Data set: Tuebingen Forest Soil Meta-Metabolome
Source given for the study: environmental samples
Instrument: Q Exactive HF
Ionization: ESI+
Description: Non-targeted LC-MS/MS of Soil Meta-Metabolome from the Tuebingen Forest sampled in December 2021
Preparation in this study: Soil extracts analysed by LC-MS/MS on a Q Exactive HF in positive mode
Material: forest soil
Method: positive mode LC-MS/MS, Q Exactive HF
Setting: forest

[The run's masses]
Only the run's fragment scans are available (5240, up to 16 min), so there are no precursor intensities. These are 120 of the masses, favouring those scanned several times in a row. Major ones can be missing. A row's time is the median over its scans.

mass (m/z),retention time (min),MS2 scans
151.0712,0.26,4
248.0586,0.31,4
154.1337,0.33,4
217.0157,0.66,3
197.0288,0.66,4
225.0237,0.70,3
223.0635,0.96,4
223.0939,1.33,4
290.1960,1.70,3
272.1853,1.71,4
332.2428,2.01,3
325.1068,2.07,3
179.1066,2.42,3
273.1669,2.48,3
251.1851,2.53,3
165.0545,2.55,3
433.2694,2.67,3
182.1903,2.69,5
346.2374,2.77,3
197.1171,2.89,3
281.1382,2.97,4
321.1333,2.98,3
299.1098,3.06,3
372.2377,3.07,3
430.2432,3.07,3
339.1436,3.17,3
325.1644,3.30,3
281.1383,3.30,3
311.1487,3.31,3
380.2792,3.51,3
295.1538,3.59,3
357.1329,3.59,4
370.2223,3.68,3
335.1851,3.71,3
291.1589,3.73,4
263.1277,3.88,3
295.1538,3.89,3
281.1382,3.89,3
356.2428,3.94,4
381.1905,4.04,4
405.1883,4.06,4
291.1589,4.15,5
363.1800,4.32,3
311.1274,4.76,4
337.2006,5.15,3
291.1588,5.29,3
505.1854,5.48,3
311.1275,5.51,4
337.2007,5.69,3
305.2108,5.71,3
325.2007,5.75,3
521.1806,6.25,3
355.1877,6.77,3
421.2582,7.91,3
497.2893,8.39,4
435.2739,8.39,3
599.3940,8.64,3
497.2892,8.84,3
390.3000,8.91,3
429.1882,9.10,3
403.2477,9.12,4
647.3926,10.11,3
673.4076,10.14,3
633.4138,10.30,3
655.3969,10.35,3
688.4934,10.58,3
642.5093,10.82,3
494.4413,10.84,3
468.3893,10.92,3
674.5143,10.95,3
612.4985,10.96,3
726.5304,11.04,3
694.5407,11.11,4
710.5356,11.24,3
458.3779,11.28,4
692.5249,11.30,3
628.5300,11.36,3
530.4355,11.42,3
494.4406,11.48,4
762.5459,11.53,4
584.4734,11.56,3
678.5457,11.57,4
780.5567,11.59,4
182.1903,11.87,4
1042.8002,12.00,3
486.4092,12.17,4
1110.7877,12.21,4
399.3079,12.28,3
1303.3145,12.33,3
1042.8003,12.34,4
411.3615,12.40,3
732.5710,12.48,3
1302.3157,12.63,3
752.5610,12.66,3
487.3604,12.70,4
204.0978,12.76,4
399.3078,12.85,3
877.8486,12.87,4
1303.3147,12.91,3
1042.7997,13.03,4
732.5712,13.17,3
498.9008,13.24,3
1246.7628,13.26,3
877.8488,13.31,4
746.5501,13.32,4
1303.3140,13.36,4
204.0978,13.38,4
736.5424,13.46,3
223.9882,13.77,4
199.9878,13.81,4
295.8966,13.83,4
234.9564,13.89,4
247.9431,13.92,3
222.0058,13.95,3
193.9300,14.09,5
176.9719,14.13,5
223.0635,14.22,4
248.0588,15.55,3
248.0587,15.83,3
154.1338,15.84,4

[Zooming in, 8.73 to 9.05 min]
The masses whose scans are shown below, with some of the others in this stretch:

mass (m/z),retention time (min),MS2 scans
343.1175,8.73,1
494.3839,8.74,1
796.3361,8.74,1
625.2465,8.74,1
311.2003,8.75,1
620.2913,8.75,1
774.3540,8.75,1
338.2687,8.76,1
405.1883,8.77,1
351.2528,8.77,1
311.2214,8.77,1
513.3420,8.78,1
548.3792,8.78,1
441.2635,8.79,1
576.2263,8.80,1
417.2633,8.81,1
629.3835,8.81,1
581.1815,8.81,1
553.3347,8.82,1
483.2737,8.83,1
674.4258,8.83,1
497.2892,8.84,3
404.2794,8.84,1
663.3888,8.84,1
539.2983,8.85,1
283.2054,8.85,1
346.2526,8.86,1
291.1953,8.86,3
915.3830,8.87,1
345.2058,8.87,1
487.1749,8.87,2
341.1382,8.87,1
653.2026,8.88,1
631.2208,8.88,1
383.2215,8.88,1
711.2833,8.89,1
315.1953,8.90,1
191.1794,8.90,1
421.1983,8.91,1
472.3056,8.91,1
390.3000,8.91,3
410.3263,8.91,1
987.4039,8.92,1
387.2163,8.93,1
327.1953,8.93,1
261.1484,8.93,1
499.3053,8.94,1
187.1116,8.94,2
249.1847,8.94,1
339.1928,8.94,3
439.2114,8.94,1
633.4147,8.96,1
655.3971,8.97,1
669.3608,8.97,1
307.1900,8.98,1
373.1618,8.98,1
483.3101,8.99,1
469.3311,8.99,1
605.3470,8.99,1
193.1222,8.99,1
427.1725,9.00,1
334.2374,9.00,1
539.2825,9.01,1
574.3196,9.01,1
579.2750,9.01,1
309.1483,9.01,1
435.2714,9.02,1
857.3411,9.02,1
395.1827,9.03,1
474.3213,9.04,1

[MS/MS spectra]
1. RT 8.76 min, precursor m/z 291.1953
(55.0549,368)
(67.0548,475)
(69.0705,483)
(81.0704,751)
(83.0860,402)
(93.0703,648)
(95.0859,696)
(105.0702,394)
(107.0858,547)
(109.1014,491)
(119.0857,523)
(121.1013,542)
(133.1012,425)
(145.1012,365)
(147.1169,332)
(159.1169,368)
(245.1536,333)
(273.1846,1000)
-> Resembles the [M+H-H2O]+ spectrum of FA 18:4;O (m/z 275.2006); the precursor differs by +O. That gives C18H27O3+. Most simply an extra oxygen (hydroxylated or oxidized form), position undetermined. The scaffold is a hypothesis.
Peaks: 273.1846 C18H25O2+ loss of H2O | 119.0857 C9H11+ | 109.1014 C8H13+ | 107.0858 C8H11+ | 105.0702 C8H9+ | 95.0859 C7H11+ | 93.0703 C7H9+ | 83.0860 C6H11+ | 81.0704 C6H9+ | 69.0705 C5H9+ | 67.0548 C5H7+ | 55.0549 C4H7+

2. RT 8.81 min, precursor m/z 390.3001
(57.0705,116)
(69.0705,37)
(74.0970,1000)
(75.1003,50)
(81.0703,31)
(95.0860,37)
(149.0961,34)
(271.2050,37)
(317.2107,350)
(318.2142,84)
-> The ion is C24H40NO3+.
Peaks: 317.2107 C20H29O3+ loss of C4H11N | 57.0705 C4H9+

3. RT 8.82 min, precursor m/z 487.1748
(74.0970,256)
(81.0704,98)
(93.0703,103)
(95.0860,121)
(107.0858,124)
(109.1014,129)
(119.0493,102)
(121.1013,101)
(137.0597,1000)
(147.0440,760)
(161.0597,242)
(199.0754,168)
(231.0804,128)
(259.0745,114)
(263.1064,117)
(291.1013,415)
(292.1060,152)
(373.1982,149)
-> Ion C29H27O7+, likely [M+H]+ of C29H26O7; structure open.
Peaks: 291.1013 C19H15O3+ | 263.1064 C18H15O2+ | 231.0804 C17H11O+ | 199.0754 C13H11O2+ | 161.0597 C10H9O2+ | 147.0440 C9H7O2+ | 137.0597 C8H9O2+ | 119.0493 C8H7O+ | 109.1014 C8H13+ | 107.0858 C8H11+ | 95.0860 C7H11+ | 93.0703 C7H9+ | 81.0704 C6H9+

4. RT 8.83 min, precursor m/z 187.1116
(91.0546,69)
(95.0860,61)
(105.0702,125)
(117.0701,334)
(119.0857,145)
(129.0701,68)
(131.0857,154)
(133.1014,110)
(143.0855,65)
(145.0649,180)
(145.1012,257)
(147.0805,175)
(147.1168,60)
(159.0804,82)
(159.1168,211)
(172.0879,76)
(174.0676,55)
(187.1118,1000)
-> The ion is C13H15O+.
Peaks: 187.1118 C13H15O+ (precursor) | 172.0879 C12H12O+• | 159.0804 C11H11O+ loss of C2H4 | 145.0649 C10H9O+ loss of C3H6 | 143.0855 C11H11+ loss of C2H4O | 129.0701 C10H9+ loss of C3H6O | 119.0857 C9H11+ loss of C4H4O | 117.0701 C9H9+ loss of C4H6O | 105.0702 C8H9+ loss of C5H6O | 95.0860 C7H11+ loss of C6H4O | 91.0546 C7H7+ loss of C6H8O

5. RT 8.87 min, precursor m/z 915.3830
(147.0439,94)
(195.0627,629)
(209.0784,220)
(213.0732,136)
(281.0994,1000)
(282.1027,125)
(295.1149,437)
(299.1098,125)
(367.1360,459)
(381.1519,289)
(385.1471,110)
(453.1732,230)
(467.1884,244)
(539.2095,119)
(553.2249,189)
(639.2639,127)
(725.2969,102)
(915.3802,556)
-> Tentative composition C41H64NaO21+.
Peaks: 915.3802 C41H64NaO21+ (precursor) | 553.2249 C25H38NaO12+ | 539.2095 C24H36NaO12+ | 467.1884 C21H32NaO10+ | 453.1732 C20H30NaO10+ | 385.1471 C16H26NaO9+ | 381.1519 C17H26NaO8+ | 367.1360 C16H24NaO8+ | 299.1098 C12H20NaO7+ | 295.1149 C13H20NaO6+ | 281.0994 C12H18NaO6+ | 213.0732 C8H14NaO5+ | 209.0784 C9H14NaO4+ | 195.0627 C8H12NaO4+ | 147.0439 C9H7O2+

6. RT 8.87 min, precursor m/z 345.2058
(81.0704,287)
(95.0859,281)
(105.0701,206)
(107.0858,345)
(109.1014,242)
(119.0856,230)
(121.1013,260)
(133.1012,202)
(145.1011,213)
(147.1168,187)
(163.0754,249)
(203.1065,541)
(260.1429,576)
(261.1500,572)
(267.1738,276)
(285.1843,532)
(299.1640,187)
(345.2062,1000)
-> Ion C21H29O4+, likely [M+H]+ of C21H28O4; structure open.
Peaks: 345.2062 C21H29O4+ (precursor) | 299.1640 C19H23O3+ loss of C2H6O | 285.1843 C19H25O2+ loss of C2H4O2 | 267.1738 C19H23O+ loss of C2H6O3 | 203.1065 C13H15O2+ | 163.0754 C10H11O2+ | 119.0856 C9H11+ | 109.1014 C8H13+ | 107.0858 C8H11+ | 105.0701 C8H9+ | 95.0859 C7H11+ | 81.0704 C6H9+

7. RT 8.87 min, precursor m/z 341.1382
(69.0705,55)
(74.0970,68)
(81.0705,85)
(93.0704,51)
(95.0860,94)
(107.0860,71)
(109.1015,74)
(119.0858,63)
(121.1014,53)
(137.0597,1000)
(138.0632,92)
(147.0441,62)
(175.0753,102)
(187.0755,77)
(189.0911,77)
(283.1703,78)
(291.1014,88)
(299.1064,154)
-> The ion is C20H21O5+.
Peaks: 291.1014 C19H15O3+ | 189.0911 C12H13O2+ | 187.0755 C12H11O2+ | 175.0753 C11H11O2+ | 147.0441 C9H7O2+ | 137.0597 C8H9O2+ | 119.0858 C9H11+ | 109.1015 C8H13+ | 107.0860 C8H11+ | 95.0860 C7H11+ | 93.0704 C7H9+ | 81.0705 C6H9+ | 69.0705 C5H9+

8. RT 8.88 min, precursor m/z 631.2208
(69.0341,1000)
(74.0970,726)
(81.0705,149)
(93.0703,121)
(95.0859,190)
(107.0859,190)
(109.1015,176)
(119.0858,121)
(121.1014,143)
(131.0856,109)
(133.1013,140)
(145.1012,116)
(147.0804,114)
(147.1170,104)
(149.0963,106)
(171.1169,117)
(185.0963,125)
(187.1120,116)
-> Small ions: 119.0858 C9H11+, 109.1015 C8H13+, 107.0859 C8H11+, 95.0859 C7H11+, 93.0703 C7H9+. No formula scored well. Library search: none.

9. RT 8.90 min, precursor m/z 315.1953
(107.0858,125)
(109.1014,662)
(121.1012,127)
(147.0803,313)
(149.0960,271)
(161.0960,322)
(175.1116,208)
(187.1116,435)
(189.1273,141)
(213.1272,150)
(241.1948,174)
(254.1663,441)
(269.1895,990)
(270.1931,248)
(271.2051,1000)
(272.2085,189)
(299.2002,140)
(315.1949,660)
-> The ion is C20H27O3+.
Peaks: 315.1949 C20H27O3+ (precursor) | 271.2051 C19H27O+ loss of CO2 | 269.1895 C19H25O+ loss of CH2O2 | 254.1663 C18H22O+• | 241.1948 C18H25+ loss of C2H2O3 | 213.1272 C15H17O+ | 189.1273 C13H17O+ | 187.1116 C13H15O+ | 175.1116 C12H15O+ | 161.0960 C11H13O+ | 109.1014 C8H13+ | 107.0858 C8H11+

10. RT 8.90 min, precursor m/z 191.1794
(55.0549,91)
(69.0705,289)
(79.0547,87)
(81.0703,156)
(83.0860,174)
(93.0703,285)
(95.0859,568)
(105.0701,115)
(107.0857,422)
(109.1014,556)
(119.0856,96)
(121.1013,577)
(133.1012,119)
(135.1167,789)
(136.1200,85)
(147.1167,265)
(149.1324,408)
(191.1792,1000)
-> The ion is C14H23+.
Peaks: 191.1792 C14H23+ (precursor) | 149.1324 C11H17+ loss of C3H6 | 119.0856 C9H11+ loss of C5H12 | 109.1014 C8H13+ loss of C6H10 | 107.0857 C8H11+ loss of C6H12 | 105.0701 C8H9+ loss of C6H14 | 95.0859 C7H11+ loss of C7H12 | 93.0703 C7H9+ loss of C7H14 | 83.0860 C6H11+ | 81.0703 C6H9+ | 79.0547 C6H7+ | 69.0705 C5H9+ | 55.0549 C4H7+

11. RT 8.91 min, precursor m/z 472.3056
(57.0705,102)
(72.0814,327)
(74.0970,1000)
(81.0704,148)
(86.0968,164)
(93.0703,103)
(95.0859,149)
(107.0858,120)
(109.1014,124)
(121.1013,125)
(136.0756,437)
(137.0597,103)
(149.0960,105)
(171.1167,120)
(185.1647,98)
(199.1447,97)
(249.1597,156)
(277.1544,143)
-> Small ions: 136.0756 C8H10NO+, 109.1014 C8H13+, 107.0858 C8H11+, 95.0859 C7H11+, 93.0703 C7H9+, 86.0968 C5H12N+, 81.0704 C6H9+, 74.0970 C4H12N+. Possible markers: 136.0756 (tyrosine immonium), 86.0968 (leucine or isoleucine immonium). No formula scored well. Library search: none.

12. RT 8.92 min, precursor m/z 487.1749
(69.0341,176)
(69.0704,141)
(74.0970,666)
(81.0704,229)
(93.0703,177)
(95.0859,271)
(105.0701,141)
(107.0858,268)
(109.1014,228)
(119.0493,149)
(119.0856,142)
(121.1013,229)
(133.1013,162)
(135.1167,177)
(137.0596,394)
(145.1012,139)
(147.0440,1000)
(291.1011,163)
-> Ion C29H27O7+, likely [M+H]+ of C29H26O7; structure open.
Peaks: 291.1011 C19H15O3+ | 147.0440 C9H7O2+ | 137.0596 C8H9O2+ | 119.0856 C9H11+ | 119.0493 C8H7O+ | 109.1014 C8H13+ | 107.0858 C8H11+ | 105.0701 C8H9+ | 95.0859 C7H11+ | 93.0703 C7H9+ | 81.0704 C6H9+ | 69.0704 C5H9+ | 69.0341 C4H5O+

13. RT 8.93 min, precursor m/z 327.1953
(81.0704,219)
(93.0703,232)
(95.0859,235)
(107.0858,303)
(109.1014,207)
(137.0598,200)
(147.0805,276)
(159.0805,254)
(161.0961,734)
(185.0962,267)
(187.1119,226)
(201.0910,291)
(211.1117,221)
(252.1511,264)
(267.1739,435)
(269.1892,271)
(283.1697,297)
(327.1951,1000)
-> The ion is C21H27O3+. Possibly formed in the source.
Peaks: 327.1951 C21H27O3+ (precursor) | 283.1697 C19H23O2+ loss of C2H4O | 267.1739 C19H23O+ loss of C2H4O2 | 252.1511 C18H20O+• | 211.1117 C15H15O+ | 201.0910 C13H13O2+ | 187.1119 C13H15O+ | 185.0962 C13H13O+ | 161.0961 C11H13O+ | 159.0805 C11H11O+ | 137.0598 C8H9O2+ | 109.1014 C8H13+ | 107.0858 C8H11+ | 95.0859 C7H11+ | 93.0703 C7H9+ | 81.0704 C6H9+

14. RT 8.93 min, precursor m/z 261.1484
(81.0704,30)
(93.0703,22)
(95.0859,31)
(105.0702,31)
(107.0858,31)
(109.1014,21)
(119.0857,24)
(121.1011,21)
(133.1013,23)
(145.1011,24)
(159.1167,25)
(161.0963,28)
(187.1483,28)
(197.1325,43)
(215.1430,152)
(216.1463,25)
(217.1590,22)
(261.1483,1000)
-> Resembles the [M+H-H2O]+ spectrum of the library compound (C=CC(C)(O)CCC=C(C)C1CC=C(C)C(=O)O1, m/z 233.1536); the precursor differs by +CO. Ion formula C16H21O3+. Treat the relationship as a lead only.
Peaks: 261.1483 C16H21O3+ (precursor) | 217.1590 C15H21O+ loss of CO2 | 215.1430 C15H19O+ loss of CH2O2 | 197.1325 C15H17+ loss of CH2O2 + H2O | 187.1483 C14H19+ loss of C2H2O3 | 161.0963 C11H13O+ | 119.0857 C9H11+ | 109.1014 C8H13+ | 107.0858 C8H11+ | 105.0702 C8H9+ | 95.0859 C7H11+ | 93.0703 C7H9+ | 81.0704 C6H9+

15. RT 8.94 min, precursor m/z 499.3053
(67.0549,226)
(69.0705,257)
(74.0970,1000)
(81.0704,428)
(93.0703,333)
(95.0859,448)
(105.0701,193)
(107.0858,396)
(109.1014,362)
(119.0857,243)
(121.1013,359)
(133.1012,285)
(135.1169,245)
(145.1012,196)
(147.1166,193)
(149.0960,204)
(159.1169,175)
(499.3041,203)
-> Tentative composition C30H43O6+.
Peaks: 499.3041 C30H43O6+ (precursor) | 119.0857 C9H11+ | 109.1014 C8H13+ | 107.0858 C8H11+ | 105.0701 C8H9+ | 95.0859 C7H11+ | 93.0703 C7H9+ | 81.0704 C6H9+ | 69.0705 C5H9+ | 67.0549 C5H7+

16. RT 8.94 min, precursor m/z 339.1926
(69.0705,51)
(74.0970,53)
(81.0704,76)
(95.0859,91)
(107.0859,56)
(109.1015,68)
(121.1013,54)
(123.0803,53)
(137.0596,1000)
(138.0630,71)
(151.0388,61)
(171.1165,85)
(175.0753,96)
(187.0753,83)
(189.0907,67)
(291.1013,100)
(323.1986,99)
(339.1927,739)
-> Ion C20H28NaO3+, likely [M+Na]+ of C20H28O3; structure open.
Peaks: 339.1927 C20H28NaO3+ (precursor) | 189.0907 C12H13O2+ | 187.0753 C12H11O2+ | 175.0753 C11H11O2+ | 151.0388 C8H7O3+ | 137.0596 C8H9O2+ | 123.0803 C8H11O+ | 109.1015 C8H13+ | 107.0859 C8H11+ | 95.0859 C7H11+ | 81.0704 C6H9+ | 69.0705 C5H9+
Candidates for C20H28O3 [M+Na]+, with the chance of each: CC(C)c1ccc2c(c1)C(O)CC1C(C)(C(=O)O)CCCC21C (0.07) | Pisiferic acid, CC(C)c1cc2c(cc1O)C1(C(=O)O)CCCC(C)(C)C1CC2 (0.04) | not listed (0.89)

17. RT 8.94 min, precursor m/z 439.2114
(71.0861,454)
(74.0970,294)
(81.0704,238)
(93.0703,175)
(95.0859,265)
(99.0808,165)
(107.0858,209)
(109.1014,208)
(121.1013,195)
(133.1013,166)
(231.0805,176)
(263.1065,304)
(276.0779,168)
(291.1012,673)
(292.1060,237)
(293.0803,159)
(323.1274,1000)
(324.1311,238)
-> Ion C26H31O6+, likely [M+H]+ of C26H30O6; structure open.
Peaks: 323.1274 C20H19O4+ | 293.0803 C18H13O4+ | 291.1012 C19H15O3+ | 276.0779 C18H12O3+• | 263.1065 C18H15O2+ | 231.0805 C17H11O+ | 109.1014 C8H13+ | 107.0858 C8H11+ | 99.0808 C6H11O+ | 95.0859 C7H11+ | 93.0703 C7H9+ | 81.0704 C6H9+ | 71.0861 C5H11+

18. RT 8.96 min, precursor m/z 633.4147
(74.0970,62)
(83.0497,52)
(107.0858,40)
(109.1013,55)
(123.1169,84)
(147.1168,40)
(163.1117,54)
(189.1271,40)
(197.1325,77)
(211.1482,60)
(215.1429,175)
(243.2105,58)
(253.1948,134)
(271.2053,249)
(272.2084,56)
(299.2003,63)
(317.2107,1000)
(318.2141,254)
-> Elutes with scan 16, and together they fit one molecule, C20H28O3, as [M+Na]+ there and [2M+H]+ here. The ion is then C40H57O6+.
Peaks: 317.2107 C20H29O3+ | 299.2003 C20H27O2+ | 271.2053 C19H27O+ | 253.1948 C19H25+ | 243.2105 C18H27+ | 215.1429 C15H19O+ | 211.1482 C16H19+ | 197.1325 C15H17+ | 189.1271 C13H17O+ | 163.1117 C11H15O+ | 123.1169 C9H15+ | 109.1013 C8H13+ | 83.0497 C5H7O+

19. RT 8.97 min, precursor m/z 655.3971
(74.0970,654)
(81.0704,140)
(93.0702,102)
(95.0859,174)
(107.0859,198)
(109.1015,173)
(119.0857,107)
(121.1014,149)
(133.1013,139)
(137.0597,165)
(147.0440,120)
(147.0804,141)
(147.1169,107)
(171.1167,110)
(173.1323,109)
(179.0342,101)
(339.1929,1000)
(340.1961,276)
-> Elutes with scan 16, and together they fit one molecule, C20H28O3, as [M+Na]+ there and [2M+Na]+ here. That would make the ion C40H56NaO6+.
Peaks: 339.1929 C20H28NaO3+ | 179.0342 C9H7O4+ | 147.0440 C9H7O2+ | 137.0597 C8H9O2+ | 119.0857 C9H11+ | 109.1015 C8H13+ | 107.0859 C8H11+ | 95.0859 C7H11+ | 93.0702 C7H9+ | 81.0704 C6H9+

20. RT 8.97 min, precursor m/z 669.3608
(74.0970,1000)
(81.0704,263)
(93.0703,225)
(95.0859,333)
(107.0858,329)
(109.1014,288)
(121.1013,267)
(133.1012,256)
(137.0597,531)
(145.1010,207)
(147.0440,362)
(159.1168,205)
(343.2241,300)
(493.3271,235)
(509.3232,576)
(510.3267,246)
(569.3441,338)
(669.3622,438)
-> Small ions: 109.1014 C8H13+, 107.0858 C8H11+, 95.0859 C7H11+, 93.0703 C7H9+, 81.0704 C6H9+, 74.0970 C4H12N+. No formula scored well. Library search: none.

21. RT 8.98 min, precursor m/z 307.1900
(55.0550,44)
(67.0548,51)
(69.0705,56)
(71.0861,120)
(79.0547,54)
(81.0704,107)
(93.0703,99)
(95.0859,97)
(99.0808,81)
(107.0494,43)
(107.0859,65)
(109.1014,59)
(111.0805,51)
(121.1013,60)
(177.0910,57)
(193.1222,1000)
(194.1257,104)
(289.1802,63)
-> The ion is C18H27O4+.
Peaks: 289.1802 C18H25O3+ loss of H2O | 193.1222 C12H17O2+ | 177.0910 C11H13O2+ | 111.0805 C7H11O+ | 109.1014 C8H13+ | 107.0859 C8H11+ | 107.0494 C7H7O+ | 99.0808 C6H11O+ | 95.0859 C7H11+ | 93.0703 C7H9+ | 81.0704 C6H9+ | 79.0547 C6H7+ | 71.0861 C5H11+ | 69.0705 C5H9+ | 67.0548 C5H7+ | 55.0550 C4H7+

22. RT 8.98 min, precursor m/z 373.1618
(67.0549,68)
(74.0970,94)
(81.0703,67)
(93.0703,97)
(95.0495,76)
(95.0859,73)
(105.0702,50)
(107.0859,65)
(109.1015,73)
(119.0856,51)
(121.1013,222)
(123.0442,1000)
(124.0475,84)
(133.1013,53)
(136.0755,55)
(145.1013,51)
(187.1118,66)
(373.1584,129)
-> Tentative composition C19H26NaO6+. This spectrum alone may not be enough to confirm it.
Peaks: 373.1584 C19H26NaO6+ (precursor) | 187.1118 C13H15O+ | 123.0442 C7H7O2+ | 119.0856 C9H11+ | 109.1015 C8H13+ | 107.0859 C8H11+ | 105.0702 C8H9+ | 95.0859 C7H11+ | 95.0495 C6H7O+ | 93.0703 C7H9+ | 81.0703 C6H9+ | 67.0549 C5H7+

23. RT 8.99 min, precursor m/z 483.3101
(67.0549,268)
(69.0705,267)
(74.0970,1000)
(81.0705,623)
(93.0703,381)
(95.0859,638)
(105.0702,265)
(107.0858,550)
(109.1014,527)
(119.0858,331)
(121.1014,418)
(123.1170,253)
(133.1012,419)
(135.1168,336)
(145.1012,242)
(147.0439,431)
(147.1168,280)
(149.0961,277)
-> Tentative composition C30H43O5+. Another ion of the same compound would help confirm this.
Peaks: 147.0439 C9H7O2+ | 123.1170 C9H15+ | 119.0858 C9H11+ | 109.1014 C8H13+ | 107.0858 C8H11+ | 105.0702 C8H9+ | 95.0859 C7H11+ | 93.0703 C7H9+ | 81.0705 C6H9+ | 69.0705 C5H9+ | 67.0549 C5H7+

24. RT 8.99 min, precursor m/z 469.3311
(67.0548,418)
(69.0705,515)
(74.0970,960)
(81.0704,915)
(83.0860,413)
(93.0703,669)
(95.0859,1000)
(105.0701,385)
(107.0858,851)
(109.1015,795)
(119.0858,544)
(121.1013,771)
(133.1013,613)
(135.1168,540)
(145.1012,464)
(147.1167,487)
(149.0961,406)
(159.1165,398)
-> Ion C30H45O4+, likely [M+H]+ of C30H44O4; structure open. Likely class: Prenol lipids. A better scan would help confirm this.
Peaks: 119.0858 C9H11+ | 109.1015 C8H13+ | 107.0858 C8H11+ | 105.0701 C8H9+ | 95.0859 C7H11+ | 93.0703 C7H9+ | 83.0860 C6H11+ | 81.0704 C6H9+ | 69.0705 C5H9+ | 67.0548 C5H7+

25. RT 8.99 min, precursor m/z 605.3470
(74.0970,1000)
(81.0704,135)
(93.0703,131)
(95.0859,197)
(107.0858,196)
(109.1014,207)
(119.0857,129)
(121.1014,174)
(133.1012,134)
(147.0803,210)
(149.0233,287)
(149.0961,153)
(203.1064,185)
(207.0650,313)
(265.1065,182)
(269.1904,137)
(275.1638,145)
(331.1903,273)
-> Small ions: 119.0857 C9H11+, 109.1014 C8H13+, 107.0858 C8H11+, 95.0859 C7H11+, 93.0703 C7H9+. No formula scored well. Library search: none.

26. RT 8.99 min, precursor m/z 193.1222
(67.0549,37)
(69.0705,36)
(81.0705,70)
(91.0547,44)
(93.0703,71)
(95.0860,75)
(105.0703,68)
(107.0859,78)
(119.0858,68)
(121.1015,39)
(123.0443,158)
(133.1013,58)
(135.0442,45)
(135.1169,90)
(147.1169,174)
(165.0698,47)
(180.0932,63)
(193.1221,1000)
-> The ion is C12H17O2+.
Peaks: 193.1221 C12H17O2+ (precursor) | 135.0442 C8H7O2+ loss of C4H10 | 123.0443 C7H7O2+ loss of C5H10 | 119.0858 C9H11+ loss of C3H6O2 | 107.0859 C8H11+ loss of C4H6O2 | 105.0703 C8H9+ loss of C4H8O2 | 95.0860 C7H11+ loss of C5H6O2 | 93.0703 C7H9+ | 91.0547 C7H7+ | 81.0705 C6H9+ | 69.0705 C5H9+ | 67.0549 C5H7+

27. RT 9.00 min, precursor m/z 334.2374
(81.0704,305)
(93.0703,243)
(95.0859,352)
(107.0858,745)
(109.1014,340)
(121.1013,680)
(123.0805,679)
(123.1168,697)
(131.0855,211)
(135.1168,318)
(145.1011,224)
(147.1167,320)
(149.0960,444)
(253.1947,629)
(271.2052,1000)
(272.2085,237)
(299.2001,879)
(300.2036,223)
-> Appears at about the same time as scan 16, and together they fit one molecule, C20H28O3, as [M+Na]+ there and [M+NH4]+ here. That would make the ion C20H32NO3+.
Peaks: 299.2001 C20H27O2+ loss of H2O + NH3 | 271.2052 C19H27O+ loss of CH5NO2 | 253.1947 C19H25+ | 123.1168 C9H15+ | 123.0805 C8H11O+ | 109.1014 C8H13+ | 107.0858 C8H11+ | 95.0859 C7H11+ | 93.0703 C7H9+ | 81.0704 C6H9+

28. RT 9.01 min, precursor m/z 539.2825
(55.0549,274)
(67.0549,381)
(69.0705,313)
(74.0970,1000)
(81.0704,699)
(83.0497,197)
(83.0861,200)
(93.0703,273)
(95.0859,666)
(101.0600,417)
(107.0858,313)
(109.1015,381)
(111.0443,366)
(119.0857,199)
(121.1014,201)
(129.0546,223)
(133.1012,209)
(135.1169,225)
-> Small ions: 129.0546 C6H9O3+, 119.0857 C9H11+, 111.0443 C6H7O2+, 109.1015 C8H13+, 107.0858 C8H11+, 101.0600 C5H9O2+, 95.0859 C7H11+, 93.0703 C7H9+, 83.0861 C6H11+, 83.0497 C5H7O+, 81.0704 C6H9+. No formula scored well. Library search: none.

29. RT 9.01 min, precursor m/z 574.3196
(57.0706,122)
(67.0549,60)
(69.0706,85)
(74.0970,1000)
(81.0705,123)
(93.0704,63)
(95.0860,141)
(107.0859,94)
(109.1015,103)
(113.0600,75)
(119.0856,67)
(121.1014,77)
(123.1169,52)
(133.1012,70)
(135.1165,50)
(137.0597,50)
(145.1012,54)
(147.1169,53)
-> Tentative composition C28H48NO11+. This spectrum alone may not be enough to confirm it.
Peaks: 137.0597 C8H9O2+ | 123.1169 C9H15+ | 119.0856 C9H11+ | 113.0600 C6H9O2+ | 109.1015 C8H13+ | 107.0859 C8H11+ | 95.0860 C7H11+ | 93.0704 C7H9+ | 81.0705 C6H9+ | 69.0706 C5H9+ | 67.0549 C5H7+ | 57.0706 C4H9+

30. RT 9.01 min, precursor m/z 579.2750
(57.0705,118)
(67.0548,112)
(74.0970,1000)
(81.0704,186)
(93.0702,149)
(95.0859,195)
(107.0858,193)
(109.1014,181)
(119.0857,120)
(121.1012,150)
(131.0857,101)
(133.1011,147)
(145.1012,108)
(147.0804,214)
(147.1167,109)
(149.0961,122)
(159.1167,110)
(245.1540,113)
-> Small ions: 119.0857 C9H11+, 109.1014 C8H13+, 107.0858 C8H11+, 95.0859 C7H11+, 93.0702 C7H9+, 81.0704 C6H9+. No formula scored well. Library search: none.

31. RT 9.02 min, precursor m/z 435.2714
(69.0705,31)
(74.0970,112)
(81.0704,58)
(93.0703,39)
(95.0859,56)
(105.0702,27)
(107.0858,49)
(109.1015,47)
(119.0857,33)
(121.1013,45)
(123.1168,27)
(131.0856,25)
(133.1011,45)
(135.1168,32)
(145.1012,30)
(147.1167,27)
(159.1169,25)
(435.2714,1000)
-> Tentative composition C23H40NaO6+. Another ion of the same compound would help confirm this.
Peaks: 435.2714 C23H40NaO6+ (precursor) | 123.1168 C9H15+ | 119.0857 C9H11+ | 109.1015 C8H13+ | 107.0858 C8H11+ | 105.0702 C8H9+ | 95.0859 C7H11+ | 93.0703 C7H9+ | 81.0704 C6H9+ | 69.0705 C5H9+

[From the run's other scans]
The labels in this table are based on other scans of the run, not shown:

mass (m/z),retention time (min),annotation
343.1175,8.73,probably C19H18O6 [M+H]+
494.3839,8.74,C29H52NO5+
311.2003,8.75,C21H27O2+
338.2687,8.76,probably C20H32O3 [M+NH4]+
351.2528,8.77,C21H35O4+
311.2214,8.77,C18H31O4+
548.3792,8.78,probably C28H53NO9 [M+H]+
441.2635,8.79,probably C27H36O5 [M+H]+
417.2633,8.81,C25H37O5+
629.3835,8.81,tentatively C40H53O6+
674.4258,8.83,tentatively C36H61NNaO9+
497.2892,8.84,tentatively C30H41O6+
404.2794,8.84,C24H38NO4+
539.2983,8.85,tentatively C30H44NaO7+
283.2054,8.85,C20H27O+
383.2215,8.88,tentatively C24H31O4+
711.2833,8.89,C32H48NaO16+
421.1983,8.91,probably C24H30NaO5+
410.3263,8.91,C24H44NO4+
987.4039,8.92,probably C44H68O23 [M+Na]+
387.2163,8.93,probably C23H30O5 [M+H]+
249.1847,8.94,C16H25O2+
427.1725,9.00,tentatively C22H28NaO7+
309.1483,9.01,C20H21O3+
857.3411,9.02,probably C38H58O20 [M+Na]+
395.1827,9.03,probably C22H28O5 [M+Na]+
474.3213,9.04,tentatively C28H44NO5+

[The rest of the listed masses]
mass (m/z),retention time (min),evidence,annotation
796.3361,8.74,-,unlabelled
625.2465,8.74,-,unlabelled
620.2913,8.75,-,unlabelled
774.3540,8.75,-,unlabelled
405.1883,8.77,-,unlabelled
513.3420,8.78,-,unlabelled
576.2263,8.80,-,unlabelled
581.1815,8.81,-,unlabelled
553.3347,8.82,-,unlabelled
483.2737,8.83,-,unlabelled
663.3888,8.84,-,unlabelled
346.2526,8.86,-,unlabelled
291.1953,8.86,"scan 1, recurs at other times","C18H27O3+ (perhaps background, or a peak's tail)"
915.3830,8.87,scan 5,tentatively C41H64NaO21+
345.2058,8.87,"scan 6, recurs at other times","probably C21H28O4 [M+H]+ (perhaps background, or a peak's tail)"
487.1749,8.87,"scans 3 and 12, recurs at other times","probably C29H26O7 [M+H]+ (perhaps background, or a peak's tail)"
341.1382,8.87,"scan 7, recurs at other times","C20H21O5+ (perhaps background, or a peak's tail)"
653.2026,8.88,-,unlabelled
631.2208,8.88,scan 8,unlabelled
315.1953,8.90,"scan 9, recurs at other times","C20H27O3+ (perhaps background, or a peak's tail)"
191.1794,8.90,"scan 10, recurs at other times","C14H23+ (perhaps background, or a peak's tail)"
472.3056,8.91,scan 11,unlabelled
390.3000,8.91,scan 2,C24H40NO3+
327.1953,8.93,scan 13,C21H27O3+
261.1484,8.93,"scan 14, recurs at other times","C16H21O3+ (perhaps background, or a peak's tail)"
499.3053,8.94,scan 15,tentatively C30H43O6+
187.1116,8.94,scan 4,C13H15O+
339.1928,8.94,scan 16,probably C20H28O3 [M+Na]+
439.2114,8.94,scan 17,probably C26H30O6 [M+H]+
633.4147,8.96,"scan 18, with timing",probably [2M+H]+ of the molecule that gives 339.1928 (C20H28O3)
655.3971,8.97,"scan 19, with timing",probably [2M+Na]+ of the molecule that gives 339.1928 (C20H28O3)
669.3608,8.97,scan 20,unlabelled
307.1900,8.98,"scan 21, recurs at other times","C18H27O4+ (perhaps background, or a peak's tail)"
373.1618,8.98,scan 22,tentatively C19H26NaO6+
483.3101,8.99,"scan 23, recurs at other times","tentatively C30H43O5+ (perhaps background, or a peak's tail)"
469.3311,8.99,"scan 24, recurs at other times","probably C30H44O4 [M+H]+ (perhaps background, or a peak's tail)"
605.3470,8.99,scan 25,unlabelled
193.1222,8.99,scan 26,C12H17O2+
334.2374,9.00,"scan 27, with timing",probably [M+NH4]+ of the molecule that gives 339.1928 (C20H28O3)
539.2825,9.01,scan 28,unlabelled
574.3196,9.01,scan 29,tentatively C28H48NO11+
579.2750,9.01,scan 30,unlabelled
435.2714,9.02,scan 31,tentatively C23H40NaO6+

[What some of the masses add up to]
- At 8.94 min, 4 masses probably come from one molecule, C20H28O3: 339.1928 [M+Na]+, 334.2374 [M+NH4]+, 633.4147 [2M+H]+ and 655.3971 [2M+Na]+.